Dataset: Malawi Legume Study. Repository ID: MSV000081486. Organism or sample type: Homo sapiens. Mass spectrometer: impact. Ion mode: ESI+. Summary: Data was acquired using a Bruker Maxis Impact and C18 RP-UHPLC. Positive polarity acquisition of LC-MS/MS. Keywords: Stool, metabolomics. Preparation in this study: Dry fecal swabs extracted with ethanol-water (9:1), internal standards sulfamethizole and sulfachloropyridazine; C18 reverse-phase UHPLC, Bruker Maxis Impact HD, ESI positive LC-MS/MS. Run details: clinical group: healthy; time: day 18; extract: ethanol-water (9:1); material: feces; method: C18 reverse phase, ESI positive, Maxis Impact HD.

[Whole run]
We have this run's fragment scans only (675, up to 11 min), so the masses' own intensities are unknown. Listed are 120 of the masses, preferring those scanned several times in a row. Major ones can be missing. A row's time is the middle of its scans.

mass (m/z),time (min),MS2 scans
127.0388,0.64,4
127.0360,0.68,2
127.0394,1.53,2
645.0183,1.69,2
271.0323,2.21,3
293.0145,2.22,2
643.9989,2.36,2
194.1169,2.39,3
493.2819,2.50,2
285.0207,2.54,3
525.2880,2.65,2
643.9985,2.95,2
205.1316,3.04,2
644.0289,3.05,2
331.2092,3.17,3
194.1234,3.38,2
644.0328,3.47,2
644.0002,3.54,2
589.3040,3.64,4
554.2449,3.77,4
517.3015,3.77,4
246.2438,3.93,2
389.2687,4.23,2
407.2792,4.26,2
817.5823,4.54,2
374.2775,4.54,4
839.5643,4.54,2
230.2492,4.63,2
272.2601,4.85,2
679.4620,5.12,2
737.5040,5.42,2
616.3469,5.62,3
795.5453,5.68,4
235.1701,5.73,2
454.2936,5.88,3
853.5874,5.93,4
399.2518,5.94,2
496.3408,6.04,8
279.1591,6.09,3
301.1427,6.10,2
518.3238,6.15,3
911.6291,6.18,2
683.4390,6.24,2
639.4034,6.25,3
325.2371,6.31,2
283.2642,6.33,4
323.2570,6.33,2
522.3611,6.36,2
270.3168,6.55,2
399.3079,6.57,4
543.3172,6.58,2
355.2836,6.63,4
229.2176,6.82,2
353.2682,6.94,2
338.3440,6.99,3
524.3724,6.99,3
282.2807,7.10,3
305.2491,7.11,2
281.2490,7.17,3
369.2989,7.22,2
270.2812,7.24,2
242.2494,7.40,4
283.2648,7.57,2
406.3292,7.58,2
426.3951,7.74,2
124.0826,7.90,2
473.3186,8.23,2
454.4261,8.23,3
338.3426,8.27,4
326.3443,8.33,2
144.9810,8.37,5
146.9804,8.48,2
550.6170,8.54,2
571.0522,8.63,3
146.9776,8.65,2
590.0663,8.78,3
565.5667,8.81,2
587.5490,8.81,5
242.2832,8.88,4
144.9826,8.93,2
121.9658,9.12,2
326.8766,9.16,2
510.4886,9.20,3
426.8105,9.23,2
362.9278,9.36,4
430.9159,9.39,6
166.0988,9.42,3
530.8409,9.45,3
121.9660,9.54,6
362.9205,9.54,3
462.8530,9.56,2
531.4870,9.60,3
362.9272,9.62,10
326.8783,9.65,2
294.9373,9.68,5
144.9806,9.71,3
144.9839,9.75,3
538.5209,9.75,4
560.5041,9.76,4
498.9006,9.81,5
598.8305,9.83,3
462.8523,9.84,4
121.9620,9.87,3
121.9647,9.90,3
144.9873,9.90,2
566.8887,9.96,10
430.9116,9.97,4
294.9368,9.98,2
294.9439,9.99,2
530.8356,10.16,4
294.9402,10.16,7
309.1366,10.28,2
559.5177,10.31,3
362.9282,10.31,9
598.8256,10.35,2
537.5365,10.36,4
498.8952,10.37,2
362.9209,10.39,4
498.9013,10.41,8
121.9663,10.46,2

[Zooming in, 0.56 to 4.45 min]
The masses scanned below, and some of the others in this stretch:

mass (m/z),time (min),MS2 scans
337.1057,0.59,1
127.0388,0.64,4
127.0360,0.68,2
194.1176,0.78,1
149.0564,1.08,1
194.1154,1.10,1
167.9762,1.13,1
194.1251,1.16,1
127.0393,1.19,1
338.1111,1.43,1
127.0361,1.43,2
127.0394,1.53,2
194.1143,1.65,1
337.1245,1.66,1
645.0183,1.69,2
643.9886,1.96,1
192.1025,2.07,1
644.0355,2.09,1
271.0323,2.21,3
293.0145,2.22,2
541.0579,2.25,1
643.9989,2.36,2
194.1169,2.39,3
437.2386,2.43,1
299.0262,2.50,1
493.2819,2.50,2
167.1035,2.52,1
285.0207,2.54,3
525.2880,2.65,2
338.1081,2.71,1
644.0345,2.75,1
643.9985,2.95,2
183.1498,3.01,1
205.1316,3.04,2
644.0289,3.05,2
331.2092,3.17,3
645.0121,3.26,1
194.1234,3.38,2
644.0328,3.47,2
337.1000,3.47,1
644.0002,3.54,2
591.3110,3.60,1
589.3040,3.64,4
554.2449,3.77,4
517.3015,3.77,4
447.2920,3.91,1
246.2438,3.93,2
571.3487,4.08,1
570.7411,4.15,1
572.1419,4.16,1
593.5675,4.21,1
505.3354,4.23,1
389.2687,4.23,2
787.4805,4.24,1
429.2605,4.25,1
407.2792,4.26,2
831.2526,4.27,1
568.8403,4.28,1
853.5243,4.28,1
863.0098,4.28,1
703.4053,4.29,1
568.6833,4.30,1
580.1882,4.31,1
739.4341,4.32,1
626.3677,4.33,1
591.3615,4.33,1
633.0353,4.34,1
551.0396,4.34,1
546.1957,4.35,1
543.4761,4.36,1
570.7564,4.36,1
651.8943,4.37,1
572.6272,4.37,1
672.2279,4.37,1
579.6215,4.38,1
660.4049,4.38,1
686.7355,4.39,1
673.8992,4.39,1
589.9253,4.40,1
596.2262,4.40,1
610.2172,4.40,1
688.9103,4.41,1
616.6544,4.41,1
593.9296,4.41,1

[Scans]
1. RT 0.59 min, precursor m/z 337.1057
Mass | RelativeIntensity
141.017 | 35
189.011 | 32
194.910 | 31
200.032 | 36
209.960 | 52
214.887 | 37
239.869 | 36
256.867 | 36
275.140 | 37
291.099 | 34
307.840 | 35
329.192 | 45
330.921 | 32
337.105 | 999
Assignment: Tentative composition C18H18NaO5+. This ion alone may not settle the call.

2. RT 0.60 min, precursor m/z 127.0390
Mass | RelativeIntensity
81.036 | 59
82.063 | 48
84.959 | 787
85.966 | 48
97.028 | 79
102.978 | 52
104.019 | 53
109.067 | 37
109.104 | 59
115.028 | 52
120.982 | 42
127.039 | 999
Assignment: Tentative composition C6H7O3+. A better scan would help confirm this.

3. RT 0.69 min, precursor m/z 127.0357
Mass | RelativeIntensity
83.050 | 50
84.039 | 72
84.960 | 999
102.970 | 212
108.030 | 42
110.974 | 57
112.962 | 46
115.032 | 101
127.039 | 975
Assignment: Likely inorganic or metal-containing ion. A better scan would help confirm this. (p = 0.59)

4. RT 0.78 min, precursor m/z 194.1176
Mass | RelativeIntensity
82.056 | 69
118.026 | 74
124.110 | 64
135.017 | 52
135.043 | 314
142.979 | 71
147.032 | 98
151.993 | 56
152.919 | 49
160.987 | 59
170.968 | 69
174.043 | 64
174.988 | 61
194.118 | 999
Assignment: Tentative composition C11H16NO2+.

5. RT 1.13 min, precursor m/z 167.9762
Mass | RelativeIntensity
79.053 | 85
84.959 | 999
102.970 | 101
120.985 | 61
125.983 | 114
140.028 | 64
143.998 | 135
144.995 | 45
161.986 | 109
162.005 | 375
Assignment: Likely inorganic or metal-containing ion. (p = 0.80)

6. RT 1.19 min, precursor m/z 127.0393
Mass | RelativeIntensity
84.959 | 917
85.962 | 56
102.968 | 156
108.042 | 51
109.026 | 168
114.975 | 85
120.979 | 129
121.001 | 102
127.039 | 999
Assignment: Tentative composition C6H7O3+. The call may need more than this one scan. Some main peaks are unassigned, so the spectrum may be mixed.

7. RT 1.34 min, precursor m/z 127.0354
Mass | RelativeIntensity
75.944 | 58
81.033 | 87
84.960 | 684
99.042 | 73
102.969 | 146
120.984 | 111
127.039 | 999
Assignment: Likely inorganic or metal-containing ion. (p = 0.80)

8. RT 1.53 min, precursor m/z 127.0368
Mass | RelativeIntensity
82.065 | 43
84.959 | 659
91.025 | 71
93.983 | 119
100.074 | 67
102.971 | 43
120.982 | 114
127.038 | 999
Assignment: Likely inorganic or metal-containing ion. (p = 0.80)

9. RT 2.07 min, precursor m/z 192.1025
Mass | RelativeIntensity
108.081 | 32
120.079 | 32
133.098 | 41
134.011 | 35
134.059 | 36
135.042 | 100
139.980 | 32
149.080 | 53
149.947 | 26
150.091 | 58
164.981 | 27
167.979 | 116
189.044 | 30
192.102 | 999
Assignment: Tentative composition C11H14NO2+.

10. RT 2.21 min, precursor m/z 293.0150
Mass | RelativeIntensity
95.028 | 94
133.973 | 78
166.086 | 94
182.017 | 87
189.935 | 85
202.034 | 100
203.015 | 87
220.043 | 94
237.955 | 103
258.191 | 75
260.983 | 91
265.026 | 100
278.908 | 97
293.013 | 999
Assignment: Tentative composition C9H10N4NaO2S2+. A better scan would help confirm this.

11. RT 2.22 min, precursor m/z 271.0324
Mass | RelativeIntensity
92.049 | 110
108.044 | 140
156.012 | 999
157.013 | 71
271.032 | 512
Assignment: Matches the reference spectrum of sulfamethizole. Formula C9H10N4O2S2, ion [M+H]+, structure Cc1nnc(NS(=O)(=O)c2ccc(N)cc2)s1. Compound class: Benzene and substituted derivatives.
Assigned peaks: 92.049 = C6H6N+; 108.044 = C6H6NO+; 156.012 = C6H6NO2S+; 271.032 = C9H11N4O2S2+ precursor

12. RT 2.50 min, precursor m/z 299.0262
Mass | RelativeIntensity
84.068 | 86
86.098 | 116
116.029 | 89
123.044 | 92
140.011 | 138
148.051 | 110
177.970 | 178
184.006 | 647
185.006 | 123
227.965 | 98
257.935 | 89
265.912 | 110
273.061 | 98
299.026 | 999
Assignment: Tentative composition C10H11N4O3S2+. A better scan would help confirm this.

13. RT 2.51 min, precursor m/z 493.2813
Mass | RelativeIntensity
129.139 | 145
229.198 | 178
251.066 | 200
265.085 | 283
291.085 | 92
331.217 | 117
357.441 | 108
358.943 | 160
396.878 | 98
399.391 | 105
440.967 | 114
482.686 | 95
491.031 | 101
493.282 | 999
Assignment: The ion is C28H37N4O4+. A better scan would help confirm this.

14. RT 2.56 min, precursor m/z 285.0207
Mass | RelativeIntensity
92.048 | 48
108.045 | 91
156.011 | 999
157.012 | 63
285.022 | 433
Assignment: [M+H]+ of C10H9ClN4O2S, probably Sulfachloropyridazine, Nc1ccc(S(=O)(=O)Nc2ccc(Cl)nn2)cc1. (p = 0.73). Likely class: Benzene and substituted derivatives.
Assigned peaks: 108.045 = C6H6NO+; 156.011 = C6H6NO2S+; 285.022 = C10H10ClN4O2S+ precursor
Possible structures for C10H9ClN4O2S [M+H]+ (probability): Sulfachloropyridazine, Nc1ccc(S(=O)(=O)Nc2ccc(Cl)nn2)cc1, p=73%; Sulfaclozine, Nc1ccc(S(=O)(=O)Nc2cncc(Cl)n2)cc1, p=9%; other, p=18%

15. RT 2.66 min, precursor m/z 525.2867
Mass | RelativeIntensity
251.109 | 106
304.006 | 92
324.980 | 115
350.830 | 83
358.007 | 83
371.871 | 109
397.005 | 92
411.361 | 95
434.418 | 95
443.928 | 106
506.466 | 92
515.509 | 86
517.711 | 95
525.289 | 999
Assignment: Tentative composition C22H46NaO12+. This ion alone may not settle the call.

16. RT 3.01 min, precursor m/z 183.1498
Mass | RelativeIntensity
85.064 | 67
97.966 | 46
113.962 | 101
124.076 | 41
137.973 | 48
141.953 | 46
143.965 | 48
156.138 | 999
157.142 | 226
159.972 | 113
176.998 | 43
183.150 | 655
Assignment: Likely formula C10H18N2O ([M+H]+, ion C10H19N2O+). A better scan would help confirm this. (p = 0.82).
Assigned peaks: 85.064 = C5H9O+; 124.076 = C7H10NO+; 156.138 = C9H18NO+; 183.150 = C10H19N2O+ precursor

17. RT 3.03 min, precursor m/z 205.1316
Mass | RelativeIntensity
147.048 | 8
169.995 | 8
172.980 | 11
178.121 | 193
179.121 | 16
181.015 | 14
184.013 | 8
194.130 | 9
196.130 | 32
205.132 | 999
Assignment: Appears at about the same time as scan 16, and the two masses fit one molecule, C10H18N2O, as [M+H]+ there and [M+Na]+ here. So this ion is probably C10H18N2NaO+.
Assigned peaks: 178.121 = C9H17NNaO+; 205.132 = C10H18N2NaO+ precursor

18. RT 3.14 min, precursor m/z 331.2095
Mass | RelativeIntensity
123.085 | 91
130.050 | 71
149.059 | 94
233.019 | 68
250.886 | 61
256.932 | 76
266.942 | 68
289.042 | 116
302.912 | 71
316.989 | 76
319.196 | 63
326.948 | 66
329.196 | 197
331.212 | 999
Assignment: Low-mass fragments fit 130.050 C5H8NO3+. No confident formula. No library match.

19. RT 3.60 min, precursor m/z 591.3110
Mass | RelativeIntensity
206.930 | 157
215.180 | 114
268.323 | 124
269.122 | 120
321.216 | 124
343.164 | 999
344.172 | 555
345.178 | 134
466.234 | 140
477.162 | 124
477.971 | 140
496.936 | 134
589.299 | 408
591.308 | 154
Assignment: Tentative composition C33H41N4O6+. The selected precursor is its M+2 isotope peak. (p = 0.68)

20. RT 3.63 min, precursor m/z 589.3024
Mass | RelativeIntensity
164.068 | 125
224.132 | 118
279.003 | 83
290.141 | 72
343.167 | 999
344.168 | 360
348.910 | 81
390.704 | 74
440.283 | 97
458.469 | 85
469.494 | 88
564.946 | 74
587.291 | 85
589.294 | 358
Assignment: Tentative composition C33H41N4O6+. (p = 0.56).
Possible structures for C33H40N4O6 [M+H]+ (probability): C=CC1=C(C)C(CC2=NC(=Cc3[nH]c(CC4NC(=O)C(C)=C4CC)c(C)c3CCC(=O)O)C(CCC(=O)O)=C2C)NC1=O, p=40%; other, p=60%

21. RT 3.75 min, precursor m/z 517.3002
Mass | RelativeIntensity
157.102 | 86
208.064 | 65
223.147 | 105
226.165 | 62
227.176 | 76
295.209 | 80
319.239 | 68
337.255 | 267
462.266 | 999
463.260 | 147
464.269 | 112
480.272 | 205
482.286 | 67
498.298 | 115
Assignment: Low-mass fragments fit 157.102 C12H13+. No confident formula. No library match.

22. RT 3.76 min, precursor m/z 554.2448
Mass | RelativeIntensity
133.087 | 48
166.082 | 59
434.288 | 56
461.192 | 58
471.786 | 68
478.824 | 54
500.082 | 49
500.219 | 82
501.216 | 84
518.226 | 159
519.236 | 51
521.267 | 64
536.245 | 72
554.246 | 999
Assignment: Precursor loses 2 H2O to 518.226. No confident formula. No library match.

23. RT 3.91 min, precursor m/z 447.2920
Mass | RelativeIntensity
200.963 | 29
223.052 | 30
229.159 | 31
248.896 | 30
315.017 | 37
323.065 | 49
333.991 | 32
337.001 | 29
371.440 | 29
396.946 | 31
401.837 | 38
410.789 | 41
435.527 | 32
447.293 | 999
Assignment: Tentative composition C21H44NaO8+. This ion alone may not settle the call.

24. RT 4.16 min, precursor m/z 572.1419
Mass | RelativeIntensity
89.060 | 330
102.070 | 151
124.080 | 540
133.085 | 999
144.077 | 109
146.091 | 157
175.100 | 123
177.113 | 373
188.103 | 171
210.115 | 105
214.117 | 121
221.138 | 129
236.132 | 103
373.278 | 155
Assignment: Low-mass fragments fit 89.060 C4H9O2+. Possible markers: 89.060 (polyethylene glycol unit). No confident formula. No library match.

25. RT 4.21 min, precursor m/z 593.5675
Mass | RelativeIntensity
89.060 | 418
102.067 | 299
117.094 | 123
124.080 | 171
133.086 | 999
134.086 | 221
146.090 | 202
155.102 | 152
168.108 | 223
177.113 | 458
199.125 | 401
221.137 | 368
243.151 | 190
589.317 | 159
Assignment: Low-mass fragments fit 89.060 C4H9O2+. Possible markers: 89.060 (polyethylene glycol unit). No confident formula. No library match.

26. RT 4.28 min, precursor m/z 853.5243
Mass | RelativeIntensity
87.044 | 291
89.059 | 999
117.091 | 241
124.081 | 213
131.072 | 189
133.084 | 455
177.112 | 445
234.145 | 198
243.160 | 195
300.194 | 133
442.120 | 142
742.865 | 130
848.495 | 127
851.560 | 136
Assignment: Low-mass fragments fit 89.059 C4H9O2+, 87.044 C4H7O2+. Possible markers: 89.059 (polyethylene glycol unit). No confident formula. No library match.

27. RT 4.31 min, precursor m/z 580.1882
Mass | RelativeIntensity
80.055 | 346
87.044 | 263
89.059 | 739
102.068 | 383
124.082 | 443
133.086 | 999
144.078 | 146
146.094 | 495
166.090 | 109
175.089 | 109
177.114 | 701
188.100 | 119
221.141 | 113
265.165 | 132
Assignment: Low-mass fragments fit 89.059 C4H9O2+, 87.044 C4H7O2+. Possible markers: 89.059 (polyethylene glycol unit). No confident formula. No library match.

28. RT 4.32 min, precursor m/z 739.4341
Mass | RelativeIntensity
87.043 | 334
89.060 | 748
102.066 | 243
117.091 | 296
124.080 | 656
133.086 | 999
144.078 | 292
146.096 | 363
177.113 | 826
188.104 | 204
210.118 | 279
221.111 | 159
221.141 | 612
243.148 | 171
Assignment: Low-mass fragments fit 89.060 C4H9O2+, 87.043 C4H7O2+. Possible markers: 89.060 (polyethylene glycol unit). No confident formula. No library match.

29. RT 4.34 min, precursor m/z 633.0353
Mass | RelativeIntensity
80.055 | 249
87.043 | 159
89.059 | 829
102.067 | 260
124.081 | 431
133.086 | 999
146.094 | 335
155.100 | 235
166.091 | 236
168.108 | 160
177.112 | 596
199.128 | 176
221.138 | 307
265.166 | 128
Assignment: Low-mass fragments fit 89.059 C4H9O2+, 87.043 C4H7O2+. Possible markers: 89.059 (polyethylene glycol unit). No confident formula. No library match.

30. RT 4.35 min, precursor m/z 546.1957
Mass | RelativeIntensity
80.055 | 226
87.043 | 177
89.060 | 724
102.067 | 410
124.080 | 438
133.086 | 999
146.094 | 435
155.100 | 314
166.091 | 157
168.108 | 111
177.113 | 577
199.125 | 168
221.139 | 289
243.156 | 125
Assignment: Low-mass fragments fit 89.060 C4H9O2+, 87.043 C4H7O2+. Possible markers: 89.060 (polyethylene glycol unit). No confident formula. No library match.

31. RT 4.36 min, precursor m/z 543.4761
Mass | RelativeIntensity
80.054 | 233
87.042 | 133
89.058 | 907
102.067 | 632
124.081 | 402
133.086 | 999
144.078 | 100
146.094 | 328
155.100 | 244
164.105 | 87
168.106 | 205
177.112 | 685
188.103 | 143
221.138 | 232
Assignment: Low-mass fragments fit 89.058 C4H9O2+. Possible markers: 89.058 (polyethylene glycol unit). No confident formula. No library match.

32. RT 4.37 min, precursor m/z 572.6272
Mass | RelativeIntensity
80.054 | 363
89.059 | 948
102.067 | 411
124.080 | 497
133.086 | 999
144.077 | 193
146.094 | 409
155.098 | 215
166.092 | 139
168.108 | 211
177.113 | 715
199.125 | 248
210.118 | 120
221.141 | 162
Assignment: Low-mass fragments fit 89.059 C4H9O2+. Possible markers: 89.059 (polyethylene glycol unit). No confident formula. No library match.

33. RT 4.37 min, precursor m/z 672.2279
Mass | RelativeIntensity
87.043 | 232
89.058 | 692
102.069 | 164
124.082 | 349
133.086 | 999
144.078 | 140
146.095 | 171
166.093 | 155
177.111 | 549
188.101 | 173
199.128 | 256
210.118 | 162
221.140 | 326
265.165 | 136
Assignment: Low-mass fragments fit 87.043 C4H7O2+. No confident formula. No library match.

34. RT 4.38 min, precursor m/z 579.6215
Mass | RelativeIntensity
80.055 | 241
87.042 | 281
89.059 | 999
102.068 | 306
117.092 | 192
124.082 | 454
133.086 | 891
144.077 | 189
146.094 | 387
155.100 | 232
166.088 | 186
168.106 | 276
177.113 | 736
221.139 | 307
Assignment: Low-mass fragments fit 117.092 C6H13O2+, 89.059 C4H9O2+. Possible markers: 89.059 (polyethylene glycol unit). No confident formula. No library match.

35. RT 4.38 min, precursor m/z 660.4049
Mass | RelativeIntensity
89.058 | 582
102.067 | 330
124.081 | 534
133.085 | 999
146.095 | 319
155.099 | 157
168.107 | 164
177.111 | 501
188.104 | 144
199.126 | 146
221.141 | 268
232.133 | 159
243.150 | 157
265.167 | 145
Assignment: No confident formula. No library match.

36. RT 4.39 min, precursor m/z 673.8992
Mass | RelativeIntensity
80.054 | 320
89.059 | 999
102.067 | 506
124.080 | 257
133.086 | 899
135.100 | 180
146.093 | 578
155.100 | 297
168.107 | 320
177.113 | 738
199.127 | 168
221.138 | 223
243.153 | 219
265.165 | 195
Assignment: Low-mass fragments fit 89.059 C4H9O2+. Possible markers: 89.059 (polyethylene glycol unit). No confident formula. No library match.

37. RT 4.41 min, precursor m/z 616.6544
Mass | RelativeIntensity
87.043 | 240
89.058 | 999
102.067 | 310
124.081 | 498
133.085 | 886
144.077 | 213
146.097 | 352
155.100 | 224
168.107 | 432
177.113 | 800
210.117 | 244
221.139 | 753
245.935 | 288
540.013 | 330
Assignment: Low-mass fragments fit 146.097 C10H12N+. No confident formula. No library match.

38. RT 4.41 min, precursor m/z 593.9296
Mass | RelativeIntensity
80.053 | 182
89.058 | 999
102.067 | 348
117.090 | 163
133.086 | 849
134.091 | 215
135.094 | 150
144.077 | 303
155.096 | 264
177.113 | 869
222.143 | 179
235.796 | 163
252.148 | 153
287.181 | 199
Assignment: Low-mass fragments fit 89.058 C4H9O2+. Possible markers: 89.058 (polyethylene glycol unit). No confident formula. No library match.

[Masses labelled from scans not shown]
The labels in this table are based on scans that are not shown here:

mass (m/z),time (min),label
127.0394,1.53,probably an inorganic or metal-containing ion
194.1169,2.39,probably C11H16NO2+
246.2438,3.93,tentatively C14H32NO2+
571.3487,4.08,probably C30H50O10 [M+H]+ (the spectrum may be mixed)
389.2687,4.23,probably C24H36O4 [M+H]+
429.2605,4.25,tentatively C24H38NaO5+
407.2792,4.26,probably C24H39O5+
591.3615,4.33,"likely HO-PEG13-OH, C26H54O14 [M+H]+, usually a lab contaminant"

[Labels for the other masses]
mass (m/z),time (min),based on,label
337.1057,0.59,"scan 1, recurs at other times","tentatively C18H18NaO5+ (perhaps background, or a peak's tail)"
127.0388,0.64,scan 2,tentatively C6H7O3+
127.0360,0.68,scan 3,probably an inorganic or metal-containing ion
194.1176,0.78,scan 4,tentatively C11H16NO2+
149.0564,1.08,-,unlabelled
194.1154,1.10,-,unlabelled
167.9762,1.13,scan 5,probably an inorganic or metal-containing ion
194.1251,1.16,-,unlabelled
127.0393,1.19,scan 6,tentatively C6H7O3+ (the spectrum may be mixed)
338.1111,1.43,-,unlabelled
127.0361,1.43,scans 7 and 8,probably an inorganic or metal-containing ion
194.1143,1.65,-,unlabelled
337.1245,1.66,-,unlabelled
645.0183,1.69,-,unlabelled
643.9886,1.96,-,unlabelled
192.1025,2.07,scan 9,tentatively C11H14NO2+
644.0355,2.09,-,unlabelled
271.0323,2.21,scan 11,"putatively sulfamethizole, C9H10N4O2S2 [M+H]+, often an added standard"
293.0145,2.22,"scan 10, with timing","probably [M+Na]+ of the molecule that gives 271.0323 (putatively sulfamethizole), often an added standard"
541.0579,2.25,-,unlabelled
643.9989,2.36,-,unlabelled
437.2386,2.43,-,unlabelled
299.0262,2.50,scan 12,tentatively C10H11N4O3S2+
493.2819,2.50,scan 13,probably C28H37N4O4+
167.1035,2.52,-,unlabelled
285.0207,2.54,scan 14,"likely Sulfachloropyridazine, C10H9ClN4O2S [M+H]+, often an added standard"
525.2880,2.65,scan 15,tentatively C22H46NaO12+
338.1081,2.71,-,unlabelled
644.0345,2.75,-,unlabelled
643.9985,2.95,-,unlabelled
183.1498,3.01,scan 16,probably C10H18N2O [M+H]+
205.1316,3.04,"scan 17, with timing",probably [M+Na]+ of the molecule that gives 183.1498 (C10H18N2O)
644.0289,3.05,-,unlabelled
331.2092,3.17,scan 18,unlabelled
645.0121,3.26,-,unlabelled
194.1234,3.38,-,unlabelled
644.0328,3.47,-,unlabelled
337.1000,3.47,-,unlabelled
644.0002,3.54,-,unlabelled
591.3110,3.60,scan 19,perhaps an isotope peak of C33H41N4O6+
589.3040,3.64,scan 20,tentatively C33H41N4O6+
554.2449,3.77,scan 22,unlabelled
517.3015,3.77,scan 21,unlabelled
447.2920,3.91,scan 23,tentatively C21H44NaO8+
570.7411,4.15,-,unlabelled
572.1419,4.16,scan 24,unlabelled
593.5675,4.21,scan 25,unlabelled
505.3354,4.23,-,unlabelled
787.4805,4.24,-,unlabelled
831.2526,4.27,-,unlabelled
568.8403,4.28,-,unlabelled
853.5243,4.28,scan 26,unlabelled
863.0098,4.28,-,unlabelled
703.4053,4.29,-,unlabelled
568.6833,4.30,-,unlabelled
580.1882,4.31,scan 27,unlabelled
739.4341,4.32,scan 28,unlabelled
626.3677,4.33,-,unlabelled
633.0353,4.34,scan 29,unlabelled
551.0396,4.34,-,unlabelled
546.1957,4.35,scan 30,unlabelled
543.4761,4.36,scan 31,unlabelled
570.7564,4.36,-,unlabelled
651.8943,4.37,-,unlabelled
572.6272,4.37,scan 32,unlabelled
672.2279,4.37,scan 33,unlabelled
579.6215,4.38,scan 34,unlabelled
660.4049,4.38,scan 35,unlabelled
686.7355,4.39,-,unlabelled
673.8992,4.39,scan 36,unlabelled
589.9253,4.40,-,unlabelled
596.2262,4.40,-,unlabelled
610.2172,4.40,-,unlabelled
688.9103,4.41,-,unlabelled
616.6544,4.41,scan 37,unlabelled
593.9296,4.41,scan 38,unlabelled

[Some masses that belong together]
- At 2.21 min, 2 masses probably come from one molecule, putatively sulfamethizole (C9H10N4O2S2), often an added standard: 271.0323 [M+H]+ and 293.0145 [M+Na]+.
- At 3.01 min, 2 masses probably come from one molecule, C10H18N2O: 183.1498 [M+H]+ and 205.1316 [M+Na]+.